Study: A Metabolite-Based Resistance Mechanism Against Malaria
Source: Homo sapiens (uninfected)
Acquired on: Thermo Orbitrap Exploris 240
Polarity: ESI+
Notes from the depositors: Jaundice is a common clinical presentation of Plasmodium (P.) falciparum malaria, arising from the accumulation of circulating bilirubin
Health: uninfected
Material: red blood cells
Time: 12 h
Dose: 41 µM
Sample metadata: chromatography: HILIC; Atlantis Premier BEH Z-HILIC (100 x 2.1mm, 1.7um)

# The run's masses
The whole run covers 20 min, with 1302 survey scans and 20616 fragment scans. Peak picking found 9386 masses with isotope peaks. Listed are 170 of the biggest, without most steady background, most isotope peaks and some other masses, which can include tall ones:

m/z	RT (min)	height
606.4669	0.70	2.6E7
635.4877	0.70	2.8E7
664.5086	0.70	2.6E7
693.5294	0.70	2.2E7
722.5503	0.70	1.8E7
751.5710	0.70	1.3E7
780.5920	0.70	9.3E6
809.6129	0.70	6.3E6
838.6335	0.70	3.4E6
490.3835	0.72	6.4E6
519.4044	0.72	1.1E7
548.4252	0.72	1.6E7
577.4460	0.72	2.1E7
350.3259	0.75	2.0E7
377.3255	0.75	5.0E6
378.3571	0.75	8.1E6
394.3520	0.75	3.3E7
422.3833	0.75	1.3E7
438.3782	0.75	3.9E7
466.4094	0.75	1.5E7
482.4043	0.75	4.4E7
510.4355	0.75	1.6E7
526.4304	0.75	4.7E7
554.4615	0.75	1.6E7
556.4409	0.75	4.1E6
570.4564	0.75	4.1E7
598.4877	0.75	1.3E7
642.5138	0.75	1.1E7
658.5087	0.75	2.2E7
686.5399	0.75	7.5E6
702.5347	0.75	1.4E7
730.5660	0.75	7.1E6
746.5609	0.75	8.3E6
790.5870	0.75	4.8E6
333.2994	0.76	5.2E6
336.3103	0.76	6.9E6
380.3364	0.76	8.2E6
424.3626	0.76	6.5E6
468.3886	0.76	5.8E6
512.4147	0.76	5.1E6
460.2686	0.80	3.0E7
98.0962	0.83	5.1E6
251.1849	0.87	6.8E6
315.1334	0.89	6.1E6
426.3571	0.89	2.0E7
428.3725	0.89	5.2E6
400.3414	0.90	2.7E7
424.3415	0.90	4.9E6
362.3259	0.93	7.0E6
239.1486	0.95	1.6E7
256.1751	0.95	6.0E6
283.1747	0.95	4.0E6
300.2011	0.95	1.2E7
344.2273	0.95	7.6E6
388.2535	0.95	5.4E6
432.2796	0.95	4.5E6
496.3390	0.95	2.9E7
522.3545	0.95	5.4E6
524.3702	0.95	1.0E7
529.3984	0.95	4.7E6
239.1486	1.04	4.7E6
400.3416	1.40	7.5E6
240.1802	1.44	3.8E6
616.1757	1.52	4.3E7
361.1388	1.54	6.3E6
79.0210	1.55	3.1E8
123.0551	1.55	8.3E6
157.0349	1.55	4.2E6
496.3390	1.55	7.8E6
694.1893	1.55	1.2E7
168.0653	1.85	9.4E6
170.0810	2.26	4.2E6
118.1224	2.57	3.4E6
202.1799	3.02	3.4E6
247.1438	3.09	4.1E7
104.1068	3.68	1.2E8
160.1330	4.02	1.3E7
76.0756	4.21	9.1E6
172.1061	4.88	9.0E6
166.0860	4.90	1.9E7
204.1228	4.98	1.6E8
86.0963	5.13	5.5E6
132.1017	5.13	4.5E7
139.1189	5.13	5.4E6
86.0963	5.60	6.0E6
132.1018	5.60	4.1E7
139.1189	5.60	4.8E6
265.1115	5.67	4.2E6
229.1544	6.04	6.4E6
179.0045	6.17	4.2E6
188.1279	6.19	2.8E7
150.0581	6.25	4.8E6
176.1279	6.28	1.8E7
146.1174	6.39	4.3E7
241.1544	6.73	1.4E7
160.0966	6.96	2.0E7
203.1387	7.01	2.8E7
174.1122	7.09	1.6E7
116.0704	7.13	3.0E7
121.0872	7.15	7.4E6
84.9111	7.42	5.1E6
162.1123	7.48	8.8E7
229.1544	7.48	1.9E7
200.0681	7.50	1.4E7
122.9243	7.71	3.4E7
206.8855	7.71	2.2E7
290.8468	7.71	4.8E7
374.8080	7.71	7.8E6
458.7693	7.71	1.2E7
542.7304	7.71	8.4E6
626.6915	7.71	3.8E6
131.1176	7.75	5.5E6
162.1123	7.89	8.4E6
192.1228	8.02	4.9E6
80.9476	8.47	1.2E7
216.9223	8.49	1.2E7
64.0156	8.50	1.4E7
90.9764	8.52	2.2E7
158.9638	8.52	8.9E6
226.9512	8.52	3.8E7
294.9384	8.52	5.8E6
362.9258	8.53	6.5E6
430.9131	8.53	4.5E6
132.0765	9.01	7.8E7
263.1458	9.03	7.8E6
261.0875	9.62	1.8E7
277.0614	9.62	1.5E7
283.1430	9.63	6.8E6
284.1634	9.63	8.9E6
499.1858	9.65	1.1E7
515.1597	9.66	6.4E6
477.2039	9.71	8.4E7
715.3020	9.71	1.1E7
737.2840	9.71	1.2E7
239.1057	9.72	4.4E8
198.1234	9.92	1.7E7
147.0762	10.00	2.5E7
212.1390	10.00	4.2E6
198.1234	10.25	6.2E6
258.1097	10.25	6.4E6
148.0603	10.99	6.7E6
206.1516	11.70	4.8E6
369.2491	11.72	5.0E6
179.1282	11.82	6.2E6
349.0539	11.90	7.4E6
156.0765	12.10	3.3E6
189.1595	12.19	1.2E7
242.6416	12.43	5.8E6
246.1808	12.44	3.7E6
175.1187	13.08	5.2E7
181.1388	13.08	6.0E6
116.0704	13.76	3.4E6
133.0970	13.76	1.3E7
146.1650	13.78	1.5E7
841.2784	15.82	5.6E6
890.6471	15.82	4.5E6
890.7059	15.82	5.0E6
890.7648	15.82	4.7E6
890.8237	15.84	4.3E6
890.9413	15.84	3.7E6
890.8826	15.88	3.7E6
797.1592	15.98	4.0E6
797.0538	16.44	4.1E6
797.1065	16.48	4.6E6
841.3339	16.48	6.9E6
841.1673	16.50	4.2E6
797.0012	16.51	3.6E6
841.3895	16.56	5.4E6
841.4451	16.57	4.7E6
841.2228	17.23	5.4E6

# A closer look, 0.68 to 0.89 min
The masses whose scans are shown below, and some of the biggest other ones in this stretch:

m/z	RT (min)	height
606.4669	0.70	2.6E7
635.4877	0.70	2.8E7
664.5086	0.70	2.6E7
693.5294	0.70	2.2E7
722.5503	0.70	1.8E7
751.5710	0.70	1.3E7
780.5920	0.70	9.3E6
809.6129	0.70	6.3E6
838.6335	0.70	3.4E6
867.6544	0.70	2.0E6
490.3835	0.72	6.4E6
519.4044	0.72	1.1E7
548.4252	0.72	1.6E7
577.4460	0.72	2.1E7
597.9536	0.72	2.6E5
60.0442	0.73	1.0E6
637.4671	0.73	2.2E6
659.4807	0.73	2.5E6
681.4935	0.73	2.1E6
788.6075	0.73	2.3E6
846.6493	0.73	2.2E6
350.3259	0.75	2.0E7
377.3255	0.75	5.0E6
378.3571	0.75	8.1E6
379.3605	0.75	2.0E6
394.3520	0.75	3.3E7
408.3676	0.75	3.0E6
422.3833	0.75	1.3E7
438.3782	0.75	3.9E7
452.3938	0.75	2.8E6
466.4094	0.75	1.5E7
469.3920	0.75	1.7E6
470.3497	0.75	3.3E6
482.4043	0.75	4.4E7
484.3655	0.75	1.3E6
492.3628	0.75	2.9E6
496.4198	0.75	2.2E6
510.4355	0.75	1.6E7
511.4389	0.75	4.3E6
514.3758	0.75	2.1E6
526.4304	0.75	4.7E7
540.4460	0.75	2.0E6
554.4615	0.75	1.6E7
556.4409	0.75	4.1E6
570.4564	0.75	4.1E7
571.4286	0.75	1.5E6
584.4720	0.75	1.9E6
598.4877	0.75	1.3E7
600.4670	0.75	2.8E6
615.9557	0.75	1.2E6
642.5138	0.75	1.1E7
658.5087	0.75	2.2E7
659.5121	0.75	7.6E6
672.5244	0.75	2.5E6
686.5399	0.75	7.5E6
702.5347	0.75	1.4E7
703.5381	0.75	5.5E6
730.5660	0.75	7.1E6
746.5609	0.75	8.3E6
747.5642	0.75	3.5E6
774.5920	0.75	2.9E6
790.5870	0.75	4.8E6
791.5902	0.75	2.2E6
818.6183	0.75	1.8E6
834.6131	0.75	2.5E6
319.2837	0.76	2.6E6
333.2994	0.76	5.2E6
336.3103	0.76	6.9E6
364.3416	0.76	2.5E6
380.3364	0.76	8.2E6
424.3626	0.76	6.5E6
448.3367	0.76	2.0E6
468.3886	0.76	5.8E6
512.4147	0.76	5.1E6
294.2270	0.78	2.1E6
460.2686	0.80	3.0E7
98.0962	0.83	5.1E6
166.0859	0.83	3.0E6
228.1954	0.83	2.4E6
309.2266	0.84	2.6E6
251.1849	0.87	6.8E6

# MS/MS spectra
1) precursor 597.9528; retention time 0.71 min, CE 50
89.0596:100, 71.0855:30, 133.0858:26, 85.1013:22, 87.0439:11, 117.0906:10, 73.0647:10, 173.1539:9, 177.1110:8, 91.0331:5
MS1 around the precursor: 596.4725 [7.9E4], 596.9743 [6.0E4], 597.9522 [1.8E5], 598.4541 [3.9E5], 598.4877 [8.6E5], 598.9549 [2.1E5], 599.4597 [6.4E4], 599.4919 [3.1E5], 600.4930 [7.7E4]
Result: Fragments with one fitting formula: 173.1539 C10H21O2+, 133.0858 C6H13O3+, 117.0906 C6H13O2+, 89.0596 C4H9O2+, 87.0439 C4H7O2+, 85.1013 C6H13+, 73.0647 C4H9O+, 71.0855 C5H11+. Commonly read as 133.0858 (polyethylene glycol unit), 89.0596 (polyethylene glycol unit), though other structures fit.

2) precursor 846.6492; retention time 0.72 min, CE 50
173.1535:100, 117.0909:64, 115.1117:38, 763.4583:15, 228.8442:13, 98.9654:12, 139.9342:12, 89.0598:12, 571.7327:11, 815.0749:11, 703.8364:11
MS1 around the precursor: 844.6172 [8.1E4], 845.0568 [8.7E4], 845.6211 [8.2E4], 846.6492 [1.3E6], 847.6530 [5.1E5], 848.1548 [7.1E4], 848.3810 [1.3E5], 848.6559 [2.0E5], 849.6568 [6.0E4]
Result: Ion formula probably C43H92NO14+. Confidence 0.70.
Structure candidates for C43H88O14 [M+NH4]+, most likely first:
  CCCCOCC(C)OCC(C)OCC(C)OCC(C)OCC(C)OCC(C)OCC(C)OCC(C)OCC(C)OCC(C)OCC(C)OCC(C)OCC(C)O (in silico): 0.13
  CCCCOC(C)COC(C)COC(C)COC(C)COC(C)COC(C)COC(C)COC(C)COC(C)COC(C)COC(C)COC(C)COC(C)CO: 0.07
  CCCCOCCCOCCCOCCCOCCCOCCCOCCCOCCCOCCCOCCCOCCCOCCCOCCCOCCCO: 0.04
  other: 0.76
Peak assignments:
  89.0598 C4H9O2+
  115.1117 C7H15O+
  117.0909 C6H13O2+
  173.1535 C10H21O2+

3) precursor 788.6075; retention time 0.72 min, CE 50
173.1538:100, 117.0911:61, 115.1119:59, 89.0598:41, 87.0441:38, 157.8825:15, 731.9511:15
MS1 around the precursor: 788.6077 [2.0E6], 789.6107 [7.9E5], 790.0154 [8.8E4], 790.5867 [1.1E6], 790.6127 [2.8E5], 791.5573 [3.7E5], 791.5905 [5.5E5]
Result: Ion formula probably C40H86NO13+. This spectrum alone may not be enough to confirm it. Confidence 0.76.
Structure candidates for C40H82O13 [M+NH4]+, most likely first:
  CCCCCCCCCCCCCCCCOCCOCCOCCOCCOCCOCCOCCOCCOCCOCCOCCOCCO: 0.28
  CCCCCCCCC(CCCCCC)COCCOCCOCCOCCOCCOCCOCCOCCOCCOCCOCCOCCO: 0.04
  CCCCCCCCCCCCC(CC)COCCOCCOCCOCCOCCOCCOCCOCCOCCOCCOCCOCCO: 0.03
  other: 0.65
Peak assignments:
  87.0441 C4H7O2+
  89.0598 C4H9O2+
  115.1119 C7H15O+
  117.0911 C6H13O2+
  173.1538 C10H21O2+

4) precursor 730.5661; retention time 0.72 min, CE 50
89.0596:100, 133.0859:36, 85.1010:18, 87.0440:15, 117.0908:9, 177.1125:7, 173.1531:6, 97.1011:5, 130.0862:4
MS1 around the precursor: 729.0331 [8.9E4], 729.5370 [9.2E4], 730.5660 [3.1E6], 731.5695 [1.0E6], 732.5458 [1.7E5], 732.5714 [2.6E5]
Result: Tentatively CCCCCCCCCCCCCCCOCCOCCOCCOCCOCCOCCOCCOCCOCCOCCOCCO or a related isomer (C37H76O12, [M+NH4]+). Confidence 0.52. Class: Organooxygen compounds.
Structure candidates for C37H76O12 [M+NH4]+, most likely first:
  CCCCCCCCCCCCCCCOCCOCCOCCOCCOCCOCCOCCOCCOCCOCCOCCO: 0.41
  other: 0.59
Peak assignments:
  85.1010 C6H13+
  87.0440 C4H7O2+
  89.0596 C4H9O2+
  97.1011 C7H13+
  117.0908 C6H13O2+
  133.0859 C6H13O3+
  173.1531 C10H21O2+
  177.1125 C8H17O4+

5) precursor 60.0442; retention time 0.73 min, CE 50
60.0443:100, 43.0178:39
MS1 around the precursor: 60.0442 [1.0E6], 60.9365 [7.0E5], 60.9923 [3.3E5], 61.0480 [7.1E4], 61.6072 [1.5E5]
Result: Ion formula C2H6NO+; adduct and structure open. Confidence 1.00. Class: Carboximidic acids and derivatives.
Peak assignments:
  43.0178 C2H3O+ (NH3 lost)
  60.0443 C2H6NO+ (precursor)

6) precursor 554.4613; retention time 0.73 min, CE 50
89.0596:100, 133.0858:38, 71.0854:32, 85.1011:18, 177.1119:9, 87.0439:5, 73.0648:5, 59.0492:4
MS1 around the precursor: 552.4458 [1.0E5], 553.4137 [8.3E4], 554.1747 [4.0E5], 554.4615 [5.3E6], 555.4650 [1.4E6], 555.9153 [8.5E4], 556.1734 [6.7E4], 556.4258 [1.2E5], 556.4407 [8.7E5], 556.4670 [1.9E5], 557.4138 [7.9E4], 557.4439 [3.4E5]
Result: Tentatively CCCCCCCCCCCCCCCOCCOCCOCCOCCOCCOCCOCCO or a related isomer (C29H60O8, [M+NH4]+). Confidence 0.63. Class: Organooxygen compounds.
Peak assignments:
  59.0492 C3H7O+
  71.0854 C5H11+
  73.0648 C4H9O+
  85.1011 C6H13+
  87.0439 C4H7O2+

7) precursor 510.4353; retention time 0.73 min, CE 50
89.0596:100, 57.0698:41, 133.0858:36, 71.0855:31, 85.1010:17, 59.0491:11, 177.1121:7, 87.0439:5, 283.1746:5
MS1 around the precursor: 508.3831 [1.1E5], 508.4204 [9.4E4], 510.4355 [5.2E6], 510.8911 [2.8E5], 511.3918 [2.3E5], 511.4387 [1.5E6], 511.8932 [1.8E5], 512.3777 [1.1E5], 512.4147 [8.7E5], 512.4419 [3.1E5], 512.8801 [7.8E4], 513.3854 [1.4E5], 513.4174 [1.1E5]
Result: Tentatively CCCCCCCCCCCCCCCOCCOCCOCCOCCOCCOCCO or a related isomer (C27H56O7, [M+NH4]+). Confidence 0.64. Class: Organooxygen compounds.
Peak assignments:
  57.0698 C4H9+
  59.0491 C3H7O+
  71.0855 C5H11+
  85.1010 C6H13+
  87.0439 C4H7O2+
  283.1746 C12H27O7+

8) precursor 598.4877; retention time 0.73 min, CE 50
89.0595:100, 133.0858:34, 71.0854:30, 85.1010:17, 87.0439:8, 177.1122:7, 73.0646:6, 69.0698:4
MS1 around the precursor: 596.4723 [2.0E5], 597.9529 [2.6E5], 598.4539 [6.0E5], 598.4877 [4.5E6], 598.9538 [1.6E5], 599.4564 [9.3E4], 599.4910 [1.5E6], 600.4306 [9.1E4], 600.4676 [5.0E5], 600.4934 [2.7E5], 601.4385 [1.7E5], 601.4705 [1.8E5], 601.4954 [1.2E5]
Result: Tentatively CCCCCCCCCCCCCCCOCCOCCOCCOCCOCCOCCOCCOCCO or a related isomer (C31H64O9, [M+NH4]+). Confidence 0.63.
Peak assignments:
  69.0698 C5H9+
  71.0854 C5H11+
  73.0646 C4H9O+
  85.1010 C6H13+
  87.0439 C4H7O2+

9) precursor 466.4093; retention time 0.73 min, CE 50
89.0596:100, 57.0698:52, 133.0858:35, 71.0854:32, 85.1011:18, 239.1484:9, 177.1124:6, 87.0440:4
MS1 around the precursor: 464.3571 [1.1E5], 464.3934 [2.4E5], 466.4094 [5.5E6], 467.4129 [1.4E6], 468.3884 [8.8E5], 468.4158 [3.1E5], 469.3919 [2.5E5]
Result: Tentatively CCCCCCCCCCCCCCCOCCOCCOCCOCCOCCO or a related isomer (C25H52O6, [M+NH4]+). Confidence 0.56.
Peak assignments:
  57.0698 C4H9+
  71.0854 C5H11+
  85.1011 C6H13+
  87.0440 C4H7O2+
  239.1484 C10H23O6+

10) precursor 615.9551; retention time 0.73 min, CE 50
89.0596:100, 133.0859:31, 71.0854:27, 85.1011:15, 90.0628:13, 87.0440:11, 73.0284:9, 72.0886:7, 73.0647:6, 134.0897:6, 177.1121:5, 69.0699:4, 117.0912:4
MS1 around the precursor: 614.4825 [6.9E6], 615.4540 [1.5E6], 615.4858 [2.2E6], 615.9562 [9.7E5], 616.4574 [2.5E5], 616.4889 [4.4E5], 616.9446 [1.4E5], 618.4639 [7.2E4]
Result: Fragments with one fitting formula: 133.0859 C6H13O3+, 89.0596 C4H9O2+, 87.0440 C4H7O2+, 85.1011 C6H13+, 73.0647 C4H9O+, 73.0284 C3H5O2+, 71.0854 C5H11+. Commonly read as 133.0859 (polyethylene glycol unit), 89.0596 (polyethylene glycol unit), though other structures fit. The spectrum may be mixed.

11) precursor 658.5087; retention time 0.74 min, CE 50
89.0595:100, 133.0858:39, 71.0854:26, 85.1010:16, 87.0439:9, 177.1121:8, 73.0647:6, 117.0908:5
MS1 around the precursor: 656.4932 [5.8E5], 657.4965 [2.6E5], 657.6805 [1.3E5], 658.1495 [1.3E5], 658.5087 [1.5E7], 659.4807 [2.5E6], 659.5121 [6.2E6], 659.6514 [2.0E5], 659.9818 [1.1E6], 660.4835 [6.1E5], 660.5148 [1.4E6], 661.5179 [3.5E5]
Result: Tentatively C13-Alcohol-10-ethoxylate, CCCCCCCCCCCCCOCCOCCOCCOCCOCCOCCOCCOCCOCCOCCO or a related isomer (C33H68O11, [M+NH4]+). Confidence 0.52. Class: Organooxygen compounds.
Structure candidates for C33H68O11 [M+NH4]+, most likely first:
  C13-Alcohol-10-ethoxylate, CCCCCCCCCCCCCOCCOCCOCCOCCOCCOCCOCCOCCOCCOCCO: 0.38
  CC(C)CCCCCCCCCCOCCOCCOCCOCCOCCOCCOCCOCCOCCOCCO: 0.04
  other: 0.58
Peak assignments:
  71.0854 C5H11+
  73.0647 C4H9O+
  85.1010 C6H13+
  87.0439 C4H7O2+
  89.0595 C4H9O2+
  117.0908 C6H13O2+
  133.0858 C6H13O3+
  177.1121 C8H17O4+

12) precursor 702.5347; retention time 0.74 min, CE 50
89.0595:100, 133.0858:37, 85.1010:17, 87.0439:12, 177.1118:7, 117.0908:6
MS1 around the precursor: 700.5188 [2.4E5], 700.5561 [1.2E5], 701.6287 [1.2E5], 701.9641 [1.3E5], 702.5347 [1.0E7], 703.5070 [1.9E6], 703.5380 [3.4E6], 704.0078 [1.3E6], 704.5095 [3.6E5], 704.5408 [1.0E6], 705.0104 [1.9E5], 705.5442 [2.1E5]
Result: Ion C35H76NO12+, likely [M+NH4]+ of C35H72O12; structure open. Confidence 0.80. Class: Organooxygen compounds.
Structure candidates for C35H72O12 [M+NH4]+, most likely first:
  CCCCCCCCCCCCCOCCOCCOCCOCCOCCOCCOCCOCCOCCOCCOCCO: 0.47
  CC(C)CCCCCCCCCCOCCOCCOCCOCCOCCOCCOCCOCCOCCOCCOCCO: 0.04
  other: 0.49
Peak assignments:
  85.1010 C6H13+
  87.0439 C4H7O2+
  89.0595 C4H9O2+
  117.0908 C6H13O2+
  133.0858 C6H13O3+
  177.1118 C8H17O4+

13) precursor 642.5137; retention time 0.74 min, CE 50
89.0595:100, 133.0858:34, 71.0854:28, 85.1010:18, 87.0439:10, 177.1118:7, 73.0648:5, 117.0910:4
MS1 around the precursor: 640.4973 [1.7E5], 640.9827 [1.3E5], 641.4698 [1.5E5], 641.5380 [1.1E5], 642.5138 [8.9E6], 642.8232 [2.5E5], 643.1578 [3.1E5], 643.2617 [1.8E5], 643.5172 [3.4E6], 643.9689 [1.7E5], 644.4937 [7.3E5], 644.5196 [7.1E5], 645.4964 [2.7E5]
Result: Tentatively CCCCCCCCCCCCCCCOCCOCCOCCOCCOCCOCCOCCOCCOCCO or a related isomer (C33H68O10, [M+NH4]+). Confidence 0.58. Class: Organooxygen compounds.
Peak assignments:
  71.0854 C5H11+
  73.0648 C4H9O+
  85.1010 C6H13+
  87.0439 C4H7O2+
  89.0595 C4H9O2+
  117.0910 C6H13O2+
  133.0858 C6H13O3+
  177.1118 C8H17O4+

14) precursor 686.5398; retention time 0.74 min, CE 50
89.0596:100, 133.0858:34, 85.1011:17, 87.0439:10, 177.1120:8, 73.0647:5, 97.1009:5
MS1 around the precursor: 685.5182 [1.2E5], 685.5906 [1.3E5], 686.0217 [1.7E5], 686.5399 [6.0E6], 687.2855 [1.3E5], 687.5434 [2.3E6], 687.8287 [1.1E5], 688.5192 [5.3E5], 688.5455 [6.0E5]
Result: Ion formula probably C35H76NO11+. This spectrum alone may not be enough to confirm it. Confidence 0.61.
Peak assignments:
  73.0647 C4H9O+
  85.1011 C6H13+
  87.0439 C4H7O2+
  89.0596 C4H9O2+
  97.1009 C7H13+
  133.0858 C6H13O3+
  177.1120 C8H17O4+

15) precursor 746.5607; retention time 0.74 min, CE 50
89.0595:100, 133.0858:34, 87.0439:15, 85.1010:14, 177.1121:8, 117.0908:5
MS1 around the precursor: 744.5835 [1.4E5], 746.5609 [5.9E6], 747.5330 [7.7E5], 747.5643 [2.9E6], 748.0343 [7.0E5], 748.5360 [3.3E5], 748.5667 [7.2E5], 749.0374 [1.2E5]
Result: Tentatively CCCCCCCCCCCCCOCCOCCOCCOCCOCCOCCOCCOCCOCCOCCOCCOCCO or a related isomer (C37H76O13, [M+NH4]+). Confidence 0.50.
Structure candidates for C37H76O13 [M+NH4]+, most likely first:
  CCCCCCCCCCCCCOCCOCCOCCOCCOCCOCCOCCOCCOCCOCCOCCOCCO: 0.37
  CC(C)CCCCCCCCCCOCCOCCOCCOCCOCCOCCOCCOCCOCCOCCOCCOCCO: 0.04
  other: 0.59
Peak assignments:
  85.1010 C6H13+
  87.0439 C4H7O2+
  89.0595 C4H9O2+
  117.0908 C6H13O2+
  133.0858 C6H13O3+
  177.1121 C8H17O4+

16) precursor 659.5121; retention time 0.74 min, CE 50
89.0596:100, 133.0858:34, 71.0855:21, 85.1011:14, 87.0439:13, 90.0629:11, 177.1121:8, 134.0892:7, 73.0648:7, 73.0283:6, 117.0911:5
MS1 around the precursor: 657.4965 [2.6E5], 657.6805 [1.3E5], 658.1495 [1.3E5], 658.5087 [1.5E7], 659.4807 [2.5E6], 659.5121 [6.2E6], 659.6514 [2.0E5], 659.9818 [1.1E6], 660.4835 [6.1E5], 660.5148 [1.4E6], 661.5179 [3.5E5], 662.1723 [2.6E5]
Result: Ion C33H72NO11+, likely [M+NH4]+ of C33H68O11; structure open. The selected precursor is its M+1 isotope peak. Confidence 0.92.

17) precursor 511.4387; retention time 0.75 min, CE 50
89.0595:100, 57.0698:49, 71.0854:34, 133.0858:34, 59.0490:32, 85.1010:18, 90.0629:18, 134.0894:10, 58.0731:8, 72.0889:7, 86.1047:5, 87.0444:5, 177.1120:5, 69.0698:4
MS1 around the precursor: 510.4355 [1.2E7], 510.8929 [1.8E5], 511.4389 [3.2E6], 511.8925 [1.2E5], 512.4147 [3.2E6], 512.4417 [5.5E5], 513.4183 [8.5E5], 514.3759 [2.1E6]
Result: Tentatively CCCCCCCCCCCCCCCOCCOCCOCCOCCOCCOCCO or a related isomer (C27H56O7, [M+NH4]+). Confidence 0.60. Class: Organooxygen compounds. The selected precursor is its M+1 isotope peak.

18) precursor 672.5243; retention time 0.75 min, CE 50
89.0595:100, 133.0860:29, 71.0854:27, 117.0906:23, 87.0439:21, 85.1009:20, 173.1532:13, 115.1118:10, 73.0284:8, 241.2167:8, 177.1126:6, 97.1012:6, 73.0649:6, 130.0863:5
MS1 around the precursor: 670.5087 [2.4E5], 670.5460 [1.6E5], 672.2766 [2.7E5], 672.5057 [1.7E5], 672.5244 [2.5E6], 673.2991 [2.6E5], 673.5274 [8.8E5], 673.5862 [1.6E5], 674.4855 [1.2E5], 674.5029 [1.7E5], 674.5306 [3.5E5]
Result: Tentatively CCCCCCCCCCCCCCOCCOCCOCCOCCOCCOCCOCCOCCOCCOCCO or a related isomer (C34H70O11, [M+NH4]+). Confidence 0.57. Class: Organooxygen compounds.
Peak assignments:
  71.0854 C5H11+
  73.0284 C3H5O2+
  73.0649 C4H9O+
  85.1009 C6H13+
  87.0439 C4H7O2+
  89.0595 C4H9O2+
  97.1012 C7H13+
  115.1118 C7H15O+
  117.0906 C6H13O2+
  133.0860 C6H13O3+
  173.1532 C10H21O2+
  177.1126 C8H17O4+
  241.2167 C15H29O2+

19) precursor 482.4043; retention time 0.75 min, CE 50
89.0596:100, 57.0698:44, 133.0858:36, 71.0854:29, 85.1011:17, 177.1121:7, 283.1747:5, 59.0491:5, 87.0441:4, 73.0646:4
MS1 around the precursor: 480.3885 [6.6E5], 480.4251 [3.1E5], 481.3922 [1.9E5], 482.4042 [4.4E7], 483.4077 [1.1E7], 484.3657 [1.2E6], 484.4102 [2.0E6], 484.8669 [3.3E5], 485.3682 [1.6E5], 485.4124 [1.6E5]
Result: Ion C25H56NO7+, likely [M+NH4]+ of C25H52O7; structure open. Confidence 0.98. Class: Organooxygen compounds.
Peak assignments:
  57.0698 C4H9+
  59.0491 C3H7O+
  71.0854 C5H11+
  73.0646 C4H9O+
  85.1011 C6H13+
  87.0441 C4H7O2+
  283.1747 C12H27O7+

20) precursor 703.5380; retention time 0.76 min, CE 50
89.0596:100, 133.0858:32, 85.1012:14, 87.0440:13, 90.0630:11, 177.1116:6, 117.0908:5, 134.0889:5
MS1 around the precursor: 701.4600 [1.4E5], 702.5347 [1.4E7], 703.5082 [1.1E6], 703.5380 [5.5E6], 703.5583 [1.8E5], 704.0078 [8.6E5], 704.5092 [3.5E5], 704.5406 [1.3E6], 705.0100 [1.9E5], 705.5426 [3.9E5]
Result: Ion C35H76NO12+, likely [M+NH4]+ of C35H72O12; structure open. The selected precursor is its M+1 isotope peak. Confidence 0.75.

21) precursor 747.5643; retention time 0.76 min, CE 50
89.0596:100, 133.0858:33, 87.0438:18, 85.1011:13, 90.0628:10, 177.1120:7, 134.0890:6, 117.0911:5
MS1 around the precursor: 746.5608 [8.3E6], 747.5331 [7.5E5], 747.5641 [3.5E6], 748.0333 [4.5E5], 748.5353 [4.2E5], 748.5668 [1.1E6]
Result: Ion C37H80NO13+, likely [M+NH4]+ of C37H76O13; structure open. The selected precursor is its M+1 isotope peak. Confidence 0.72.

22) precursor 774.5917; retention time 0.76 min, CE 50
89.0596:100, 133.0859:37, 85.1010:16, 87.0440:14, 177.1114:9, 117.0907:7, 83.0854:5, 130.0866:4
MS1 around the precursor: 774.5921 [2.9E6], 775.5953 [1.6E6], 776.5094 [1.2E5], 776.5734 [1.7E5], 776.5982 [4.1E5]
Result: Ion C39H84NO13+, likely [M+NH4]+ of C39H80O13; structure open. Confidence 0.98. Class: Organooxygen compounds.
Structure candidates for C39H80O13 [M+NH4]+, most likely first:
  CCCCCCCCCCCCCCCOCCOCCOCCOCCOCCOCCOCCOCCOCCOCCOCCOCCO: 0.49
  other: 0.51
Peak assignments:
  83.0854 C6H11+
  85.1010 C6H13+
  87.0440 C4H7O2+
  89.0596 C4H9O2+
  117.0907 C6H13O2+
  133.0859 C6H13O3+
  177.1114 C8H17O4+

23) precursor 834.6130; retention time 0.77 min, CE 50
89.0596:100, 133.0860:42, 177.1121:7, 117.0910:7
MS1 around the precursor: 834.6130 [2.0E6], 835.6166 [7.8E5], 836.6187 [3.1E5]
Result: Tentatively CCCCCCCCCCCCCOCCOCCOCCOCCOCCOCCOCCOCCOCCOCCOCCOCCOCCOCCO or a related isomer (C41H84O15, [M+NH4]+). Confidence 0.67.
Peak assignments:
  89.0596 C4H9O2+
  117.0910 C6H13O2+
  133.0860 C6H13O3+
  177.1121 C8H17O4+

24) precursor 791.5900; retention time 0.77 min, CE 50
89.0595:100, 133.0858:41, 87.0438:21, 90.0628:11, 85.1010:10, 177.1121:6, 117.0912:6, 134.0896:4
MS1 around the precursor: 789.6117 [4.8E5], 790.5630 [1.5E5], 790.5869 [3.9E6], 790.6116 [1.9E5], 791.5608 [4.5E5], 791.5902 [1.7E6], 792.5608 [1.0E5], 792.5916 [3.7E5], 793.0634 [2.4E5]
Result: Fragments with one fitting formula: 133.0858 C6H13O3+, 117.0912 C6H13O2+, 89.0595 C4H9O2+, 87.0438 C4H7O2+, 85.1010 C6H13+. Commonly read as 133.0858 (polyethylene glycol unit), 89.0595 (polyethylene glycol unit), though other structures fit.

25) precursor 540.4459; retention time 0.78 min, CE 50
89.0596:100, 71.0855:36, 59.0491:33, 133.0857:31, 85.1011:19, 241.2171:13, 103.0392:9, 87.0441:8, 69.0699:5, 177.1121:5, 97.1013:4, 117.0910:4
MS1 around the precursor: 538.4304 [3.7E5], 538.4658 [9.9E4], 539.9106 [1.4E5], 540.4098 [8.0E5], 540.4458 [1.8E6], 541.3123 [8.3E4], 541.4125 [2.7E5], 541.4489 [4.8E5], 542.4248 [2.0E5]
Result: Ion C28H62NO8+, likely [M+NH4]+ of C28H58O8; structure open. Confidence 0.96. Class: Organooxygen compounds.
Structure candidates for C28H58O8 [M+NH4]+, most likely first:
  CCCCCCCCCCCCCCOCCOCCOCCOCCOCCOCCOCCO: 0.48
  other: 0.52
Peak assignments:
  59.0491 C3H7O+
  69.0699 C5H9+
  71.0855 C5H11+
  85.1011 C6H13+
  87.0441 C4H7O2+
  97.1013 C7H13+
  103.0392 C4H7O3+
  117.0910 C6H13O2+

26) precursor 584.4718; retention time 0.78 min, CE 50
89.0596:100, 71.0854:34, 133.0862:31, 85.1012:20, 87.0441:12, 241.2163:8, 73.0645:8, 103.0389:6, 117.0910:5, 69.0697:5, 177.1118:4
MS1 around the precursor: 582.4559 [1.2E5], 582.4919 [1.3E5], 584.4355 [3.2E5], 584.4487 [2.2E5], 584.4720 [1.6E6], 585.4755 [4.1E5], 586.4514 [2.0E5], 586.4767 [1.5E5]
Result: Tentatively CCCCCCCCCCCCCCOCCOCCOCCOCCOCCOCCOCCOCCO or a related isomer (C30H62O9, [M+NH4]+). Confidence 0.59. Class: Organooxygen compounds.
Peak assignments:
  69.0697 C5H9+
  71.0854 C5H11+
  73.0645 C4H9O+
  85.1012 C6H13+
  87.0441 C4H7O2+
  89.0596 C4H9O2+
  103.0389 C4H7O3+
  117.0910 C6H13O2+
  133.0862 C6H13O3+
  177.1118 C8H17O4+
  241.2163 C15H29O2+

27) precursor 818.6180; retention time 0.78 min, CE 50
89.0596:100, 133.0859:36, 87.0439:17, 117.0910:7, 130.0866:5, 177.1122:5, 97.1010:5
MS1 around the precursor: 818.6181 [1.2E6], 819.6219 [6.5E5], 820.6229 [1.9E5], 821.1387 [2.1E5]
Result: Ion C41H88NO14+, likely [M+NH4]+ of C41H84O14; structure open. Confidence 0.82.
Structure candidates for C41H84O14 [M+NH4]+, most likely first:
  CCCCCCCCCCCCCCCOCCOCCOCCOCCOCCOCCOCCOCCOCCOCCOCCOCCOCCO: 0.50
  other: 0.50
Peak assignments:
  87.0439 C4H7O2+
  89.0596 C4H9O2+
  97.1010 C7H13+
  117.0910 C6H13O2+
  133.0859 C6H13O3+
  177.1122 C8H17O4+

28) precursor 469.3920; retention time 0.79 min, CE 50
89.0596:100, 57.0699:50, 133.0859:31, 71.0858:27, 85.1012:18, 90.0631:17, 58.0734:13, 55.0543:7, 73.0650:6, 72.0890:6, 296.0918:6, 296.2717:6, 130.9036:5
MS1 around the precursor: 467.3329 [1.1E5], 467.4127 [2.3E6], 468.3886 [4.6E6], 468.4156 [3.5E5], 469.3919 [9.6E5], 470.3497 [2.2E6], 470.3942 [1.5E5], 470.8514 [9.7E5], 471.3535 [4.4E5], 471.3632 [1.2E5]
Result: Tentatively Hexaethylene glycol monododecyl ether, CCCCCCCCCCCCOCCOCCOCCOCCOCCOCCO or a related isomer (C24H50O7, [M+NH4]+). The selected precursor is its M+1 isotope peak. Confidence 0.50.

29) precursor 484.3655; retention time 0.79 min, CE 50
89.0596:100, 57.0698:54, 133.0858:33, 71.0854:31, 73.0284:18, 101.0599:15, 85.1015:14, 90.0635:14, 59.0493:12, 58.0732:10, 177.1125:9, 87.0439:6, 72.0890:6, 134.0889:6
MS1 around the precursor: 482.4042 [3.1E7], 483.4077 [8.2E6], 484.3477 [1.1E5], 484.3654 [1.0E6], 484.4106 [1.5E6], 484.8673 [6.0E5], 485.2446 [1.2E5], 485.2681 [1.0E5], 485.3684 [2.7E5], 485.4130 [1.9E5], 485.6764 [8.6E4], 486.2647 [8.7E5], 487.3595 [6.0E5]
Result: Reads as multiply charged ion. This ion alone may not settle the call. Confidence 0.90. The spectrum may be mixed.

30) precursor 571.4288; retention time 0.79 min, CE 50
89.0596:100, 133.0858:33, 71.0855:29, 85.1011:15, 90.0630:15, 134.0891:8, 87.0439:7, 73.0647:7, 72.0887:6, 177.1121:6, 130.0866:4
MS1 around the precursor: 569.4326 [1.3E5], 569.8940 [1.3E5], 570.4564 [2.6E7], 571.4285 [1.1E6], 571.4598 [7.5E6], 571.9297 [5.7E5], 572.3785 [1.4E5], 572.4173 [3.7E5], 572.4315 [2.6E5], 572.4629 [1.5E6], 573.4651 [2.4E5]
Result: Reads as multiply charged ion. This ion alone may not settle the call. Confidence 0.90. The spectrum may be mixed.

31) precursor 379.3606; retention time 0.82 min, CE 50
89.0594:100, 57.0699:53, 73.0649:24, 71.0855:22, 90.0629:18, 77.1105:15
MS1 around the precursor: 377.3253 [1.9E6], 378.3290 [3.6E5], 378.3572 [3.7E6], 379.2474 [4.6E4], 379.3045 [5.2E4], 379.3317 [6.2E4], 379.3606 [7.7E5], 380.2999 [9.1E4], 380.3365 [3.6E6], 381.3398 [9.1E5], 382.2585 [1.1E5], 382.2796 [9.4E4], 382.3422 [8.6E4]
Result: Tentatively 2-[2-(2-pentadecoxyethoxy)ethoxy]ethanol, CCCCCCCCCCCCCCCOCCOCCOCCO or a related isomer (C21H44O4, [M+NH4]+). The selected precursor is its M+1 isotope peak. Confidence 0.51.

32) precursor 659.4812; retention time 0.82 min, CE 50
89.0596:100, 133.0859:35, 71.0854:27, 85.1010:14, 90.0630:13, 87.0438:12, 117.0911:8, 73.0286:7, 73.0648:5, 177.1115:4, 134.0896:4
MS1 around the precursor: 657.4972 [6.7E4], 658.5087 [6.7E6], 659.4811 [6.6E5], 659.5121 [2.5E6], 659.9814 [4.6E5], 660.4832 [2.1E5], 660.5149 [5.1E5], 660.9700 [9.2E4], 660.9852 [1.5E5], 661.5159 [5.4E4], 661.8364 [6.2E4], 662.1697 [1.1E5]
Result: Reads as multiply charged ion. This ion alone may not settle the call. Confidence 0.90. The spectrum may be mixed.

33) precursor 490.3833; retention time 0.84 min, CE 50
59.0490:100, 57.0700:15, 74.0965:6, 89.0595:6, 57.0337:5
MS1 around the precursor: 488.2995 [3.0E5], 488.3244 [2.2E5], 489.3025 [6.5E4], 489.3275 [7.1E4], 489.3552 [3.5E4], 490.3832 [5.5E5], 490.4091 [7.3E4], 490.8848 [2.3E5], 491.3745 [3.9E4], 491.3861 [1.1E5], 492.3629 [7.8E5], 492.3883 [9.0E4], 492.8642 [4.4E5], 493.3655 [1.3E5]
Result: Candidate ion formulas, none certain: C25H52N3O6+, score 0.16. Fragments with one fitting formula: 89.0595 C4H9O2+, 74.0965 C4H12N+, 59.0490 C3H7O+, 57.0700 C4H9+, 57.0337 C3H5O+.

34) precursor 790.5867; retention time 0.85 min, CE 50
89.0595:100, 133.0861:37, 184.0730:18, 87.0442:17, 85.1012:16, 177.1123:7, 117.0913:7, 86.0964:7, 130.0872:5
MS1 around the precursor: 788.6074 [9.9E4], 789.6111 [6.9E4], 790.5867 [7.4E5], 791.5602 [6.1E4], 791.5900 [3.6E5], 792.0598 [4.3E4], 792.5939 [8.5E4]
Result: Ion formula probably C39H84NO14+. Confidence 0.58.
Structure candidates for C39H80O14 [M+NH4]+, most likely first:
  CCCCCCCCCCCCCOCCOCCOCCOCCOCCOCCOCCOCCOCCOCCOCCOCCOCCO: 0.47
  other: 0.53
Peak assignments:
  85.1012 C6H13+
  87.0442 C4H7O2+
  89.0595 C4H9O2+
  117.0913 C6H13O2+
  133.0861 C6H13O3+
  177.1123 C8H17O4+

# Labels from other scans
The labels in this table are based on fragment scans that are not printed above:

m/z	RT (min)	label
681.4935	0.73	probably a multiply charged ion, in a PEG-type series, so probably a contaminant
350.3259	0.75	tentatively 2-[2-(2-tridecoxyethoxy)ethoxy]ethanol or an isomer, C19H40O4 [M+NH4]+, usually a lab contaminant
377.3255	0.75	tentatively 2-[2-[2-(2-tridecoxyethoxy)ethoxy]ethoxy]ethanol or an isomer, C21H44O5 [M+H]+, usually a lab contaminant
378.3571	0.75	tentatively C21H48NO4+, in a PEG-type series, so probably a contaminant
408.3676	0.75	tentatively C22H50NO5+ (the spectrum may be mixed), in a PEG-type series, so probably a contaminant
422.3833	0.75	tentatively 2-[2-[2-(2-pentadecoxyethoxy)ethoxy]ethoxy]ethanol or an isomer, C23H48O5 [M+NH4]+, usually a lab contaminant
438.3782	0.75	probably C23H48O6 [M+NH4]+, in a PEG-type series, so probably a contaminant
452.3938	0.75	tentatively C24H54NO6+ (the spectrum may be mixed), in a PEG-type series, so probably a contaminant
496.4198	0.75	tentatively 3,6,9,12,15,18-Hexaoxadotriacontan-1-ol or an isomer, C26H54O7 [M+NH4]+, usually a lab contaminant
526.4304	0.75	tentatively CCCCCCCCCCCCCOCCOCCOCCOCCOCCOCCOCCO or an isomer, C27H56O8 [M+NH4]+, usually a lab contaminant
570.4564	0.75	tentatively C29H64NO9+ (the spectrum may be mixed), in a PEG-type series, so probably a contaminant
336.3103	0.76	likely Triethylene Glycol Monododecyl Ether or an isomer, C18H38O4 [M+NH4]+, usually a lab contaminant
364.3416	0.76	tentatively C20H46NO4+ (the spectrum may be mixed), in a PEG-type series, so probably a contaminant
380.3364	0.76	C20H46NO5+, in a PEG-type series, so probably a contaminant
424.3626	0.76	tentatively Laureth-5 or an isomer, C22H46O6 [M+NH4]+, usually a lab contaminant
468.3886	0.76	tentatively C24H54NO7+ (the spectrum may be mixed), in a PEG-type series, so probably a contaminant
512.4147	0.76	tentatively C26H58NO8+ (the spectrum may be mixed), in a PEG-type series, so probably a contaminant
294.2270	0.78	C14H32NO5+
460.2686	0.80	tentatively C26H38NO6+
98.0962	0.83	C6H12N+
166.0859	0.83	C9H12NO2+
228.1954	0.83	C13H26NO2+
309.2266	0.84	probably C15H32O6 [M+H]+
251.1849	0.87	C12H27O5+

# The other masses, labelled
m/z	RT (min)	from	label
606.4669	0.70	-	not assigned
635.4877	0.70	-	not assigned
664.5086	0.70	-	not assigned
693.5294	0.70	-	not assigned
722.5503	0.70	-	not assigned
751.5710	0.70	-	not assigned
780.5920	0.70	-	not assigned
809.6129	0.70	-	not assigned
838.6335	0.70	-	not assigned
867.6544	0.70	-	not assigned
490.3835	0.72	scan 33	not assigned
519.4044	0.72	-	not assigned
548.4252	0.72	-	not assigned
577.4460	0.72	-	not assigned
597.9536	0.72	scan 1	not assigned
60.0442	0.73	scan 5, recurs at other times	C2H6NO+ (perhaps background, or a peak's tail)
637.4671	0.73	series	likely an ethoxylated polymer, in a series 44.026 Da apart in neutral mass
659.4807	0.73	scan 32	probably a multiply charged ion, in a PEG-type series, so probably a contaminant
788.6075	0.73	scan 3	tentatively C40H86NO13+
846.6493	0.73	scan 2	tentatively C43H92NO14+
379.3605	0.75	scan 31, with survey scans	probably an isotope peak of 378.3571
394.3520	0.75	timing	probably [M+NH4]+ of the molecule that gives 377.3255 (C21H44O5), usually a lab contaminant
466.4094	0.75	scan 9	tentatively CCCCCCCCCCCCCCCOCCOCCOCCOCCOCCO or an isomer, C25H52O6 [M+NH4]+, usually a lab contaminant
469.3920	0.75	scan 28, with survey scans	probably an isotope peak of 468.3886
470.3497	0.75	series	likely an ethoxylated polymer, in a series 44.026 Da apart in neutral mass
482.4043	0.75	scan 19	probably C25H52O7 [M+NH4]+, in a PEG-type series, so probably a contaminant
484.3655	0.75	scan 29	probably a multiply charged ion, in a PEG-type series, so probably a contaminant
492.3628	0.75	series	likely an ethoxylated polymer, in a series 44.026 Da apart in neutral mass
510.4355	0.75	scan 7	tentatively CCCCCCCCCCCCCCCOCCOCCOCCOCCOCCOCCO or an isomer, C27H56O7 [M+NH4]+, usually a lab contaminant
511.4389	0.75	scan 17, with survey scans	probably an isotope peak of 510.4355
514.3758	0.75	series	likely an ethoxylated polymer, in a series 44.026 Da apart in neutral mass
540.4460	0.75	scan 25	probably C28H58O8 [M+NH4]+, in a PEG-type series, so probably a contaminant
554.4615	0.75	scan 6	tentatively CCCCCCCCCCCCCCCOCCOCCOCCOCCOCCOCCOCCO or an isomer, C29H60O8 [M+NH4]+, usually a lab contaminant
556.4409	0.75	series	likely an ethoxylated polymer, in a series 44.026 Da apart in neutral mass
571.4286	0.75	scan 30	probably a multiply charged ion
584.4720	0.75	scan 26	tentatively CCCCCCCCCCCCCCOCCOCCOCCOCCOCCOCCOCCOCCO or an isomer, C30H62O9 [M+NH4]+, usually a lab contaminant
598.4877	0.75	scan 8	tentatively CCCCCCCCCCCCCCCOCCOCCOCCOCCOCCOCCOCCOCCO or an isomer, C31H64O9 [M+NH4]+, usually a lab contaminant
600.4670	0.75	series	likely an ethoxylated polymer, in a series 44.026 Da apart in neutral mass
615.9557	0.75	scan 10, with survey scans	probably an isotope peak of 615.4539
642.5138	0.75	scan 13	tentatively CCCCCCCCCCCCCCCOCCOCCOCCOCCOCCOCCOCCOCCOCCO or an isomer, C33H68O10 [M+NH4]+, usually a lab contaminant
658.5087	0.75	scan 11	tentatively C13-Alcohol-10-ethoxylate or an isomer, C33H68O11 [M+NH4]+, usually a lab contaminant
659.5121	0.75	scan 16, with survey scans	probably an isotope peak of 658.5087
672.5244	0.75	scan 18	tentatively CCCCCCCCCCCCCCOCCOCCOCCOCCOCCOCCOCCOCCOCCOCCO or an isomer, C34H70O11 [M+NH4]+, usually a lab contaminant
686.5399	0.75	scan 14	tentatively C35H76NO11+, in a PEG-type series, so probably a contaminant
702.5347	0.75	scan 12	probably C35H72O12 [M+NH4]+
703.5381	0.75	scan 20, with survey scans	probably an isotope peak of 702.5347
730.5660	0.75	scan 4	tentatively CCCCCCCCCCCCCCCOCCOCCOCCOCCOCCOCCOCCOCCOCCOCCOCCO or an isomer, C37H76O12 [M+NH4]+, usually a lab contaminant
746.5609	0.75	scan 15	tentatively CCCCCCCCCCCCCOCCOCCOCCOCCOCCOCCOCCOCCOCCOCCOCCOCCO or an isomer, C37H76O13 [M+NH4]+, usually a lab contaminant
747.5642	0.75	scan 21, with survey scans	probably an isotope peak of 746.5609
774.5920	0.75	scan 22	probably C39H80O13 [M+NH4]+, in a PEG-type series, so probably a contaminant
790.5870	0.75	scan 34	tentatively C39H84NO14+
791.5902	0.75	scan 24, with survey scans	probably an isotope peak of 790.5870
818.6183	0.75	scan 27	probably C41H84O14 [M+NH4]+, in a PEG-type series, so probably a contaminant
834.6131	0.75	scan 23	tentatively CCCCCCCCCCCCCOCCOCCOCCOCCOCCOCCOCCOCCOCCOCCOCCOCCOCCOCCO or an isomer, C41H84O15 [M+NH4]+, usually a lab contaminant
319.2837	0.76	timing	probably [M+H]+ of the molecule that gives 336.3103 (likely Triethylene Glycol Monododecyl Ether or an isomer), usually a lab contaminant
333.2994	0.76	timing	probably [M+H]+ of the molecule that gives 350.3259 (tentatively 2-[2-(2-tridecoxyethoxy)ethoxy]ethanol or an isomer), usually a lab contaminant
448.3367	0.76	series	likely an ethoxylated polymer, in a series 44.026 Da apart in neutral mass

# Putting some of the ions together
- At 0.75 min, 2 masses probably come from one molecule, tentatively 2-[2-(2-tridecoxyethoxy)ethoxy]ethanol or an isomer (C19H40O4), usually a lab contaminant: 350.3259 [M+NH4]+ and 333.2994 [M+H]+.
- At 0.75 min, 2 masses probably come from one molecule, tentatively 2-[2-[2-(2-tridecoxyethoxy)ethoxy]ethoxy]ethanol or an isomer (C21H44O5), usually a lab contaminant: 377.3255 [M+H]+ and 394.3520 [M+NH4]+.
- At 0.76 min, 2 masses probably come from one molecule, likely Triethylene Glycol Monododecyl Ether or an isomer (C18H38O4), usually a lab contaminant: 336.3103 [M+NH4]+ and 319.2837 [M+H]+.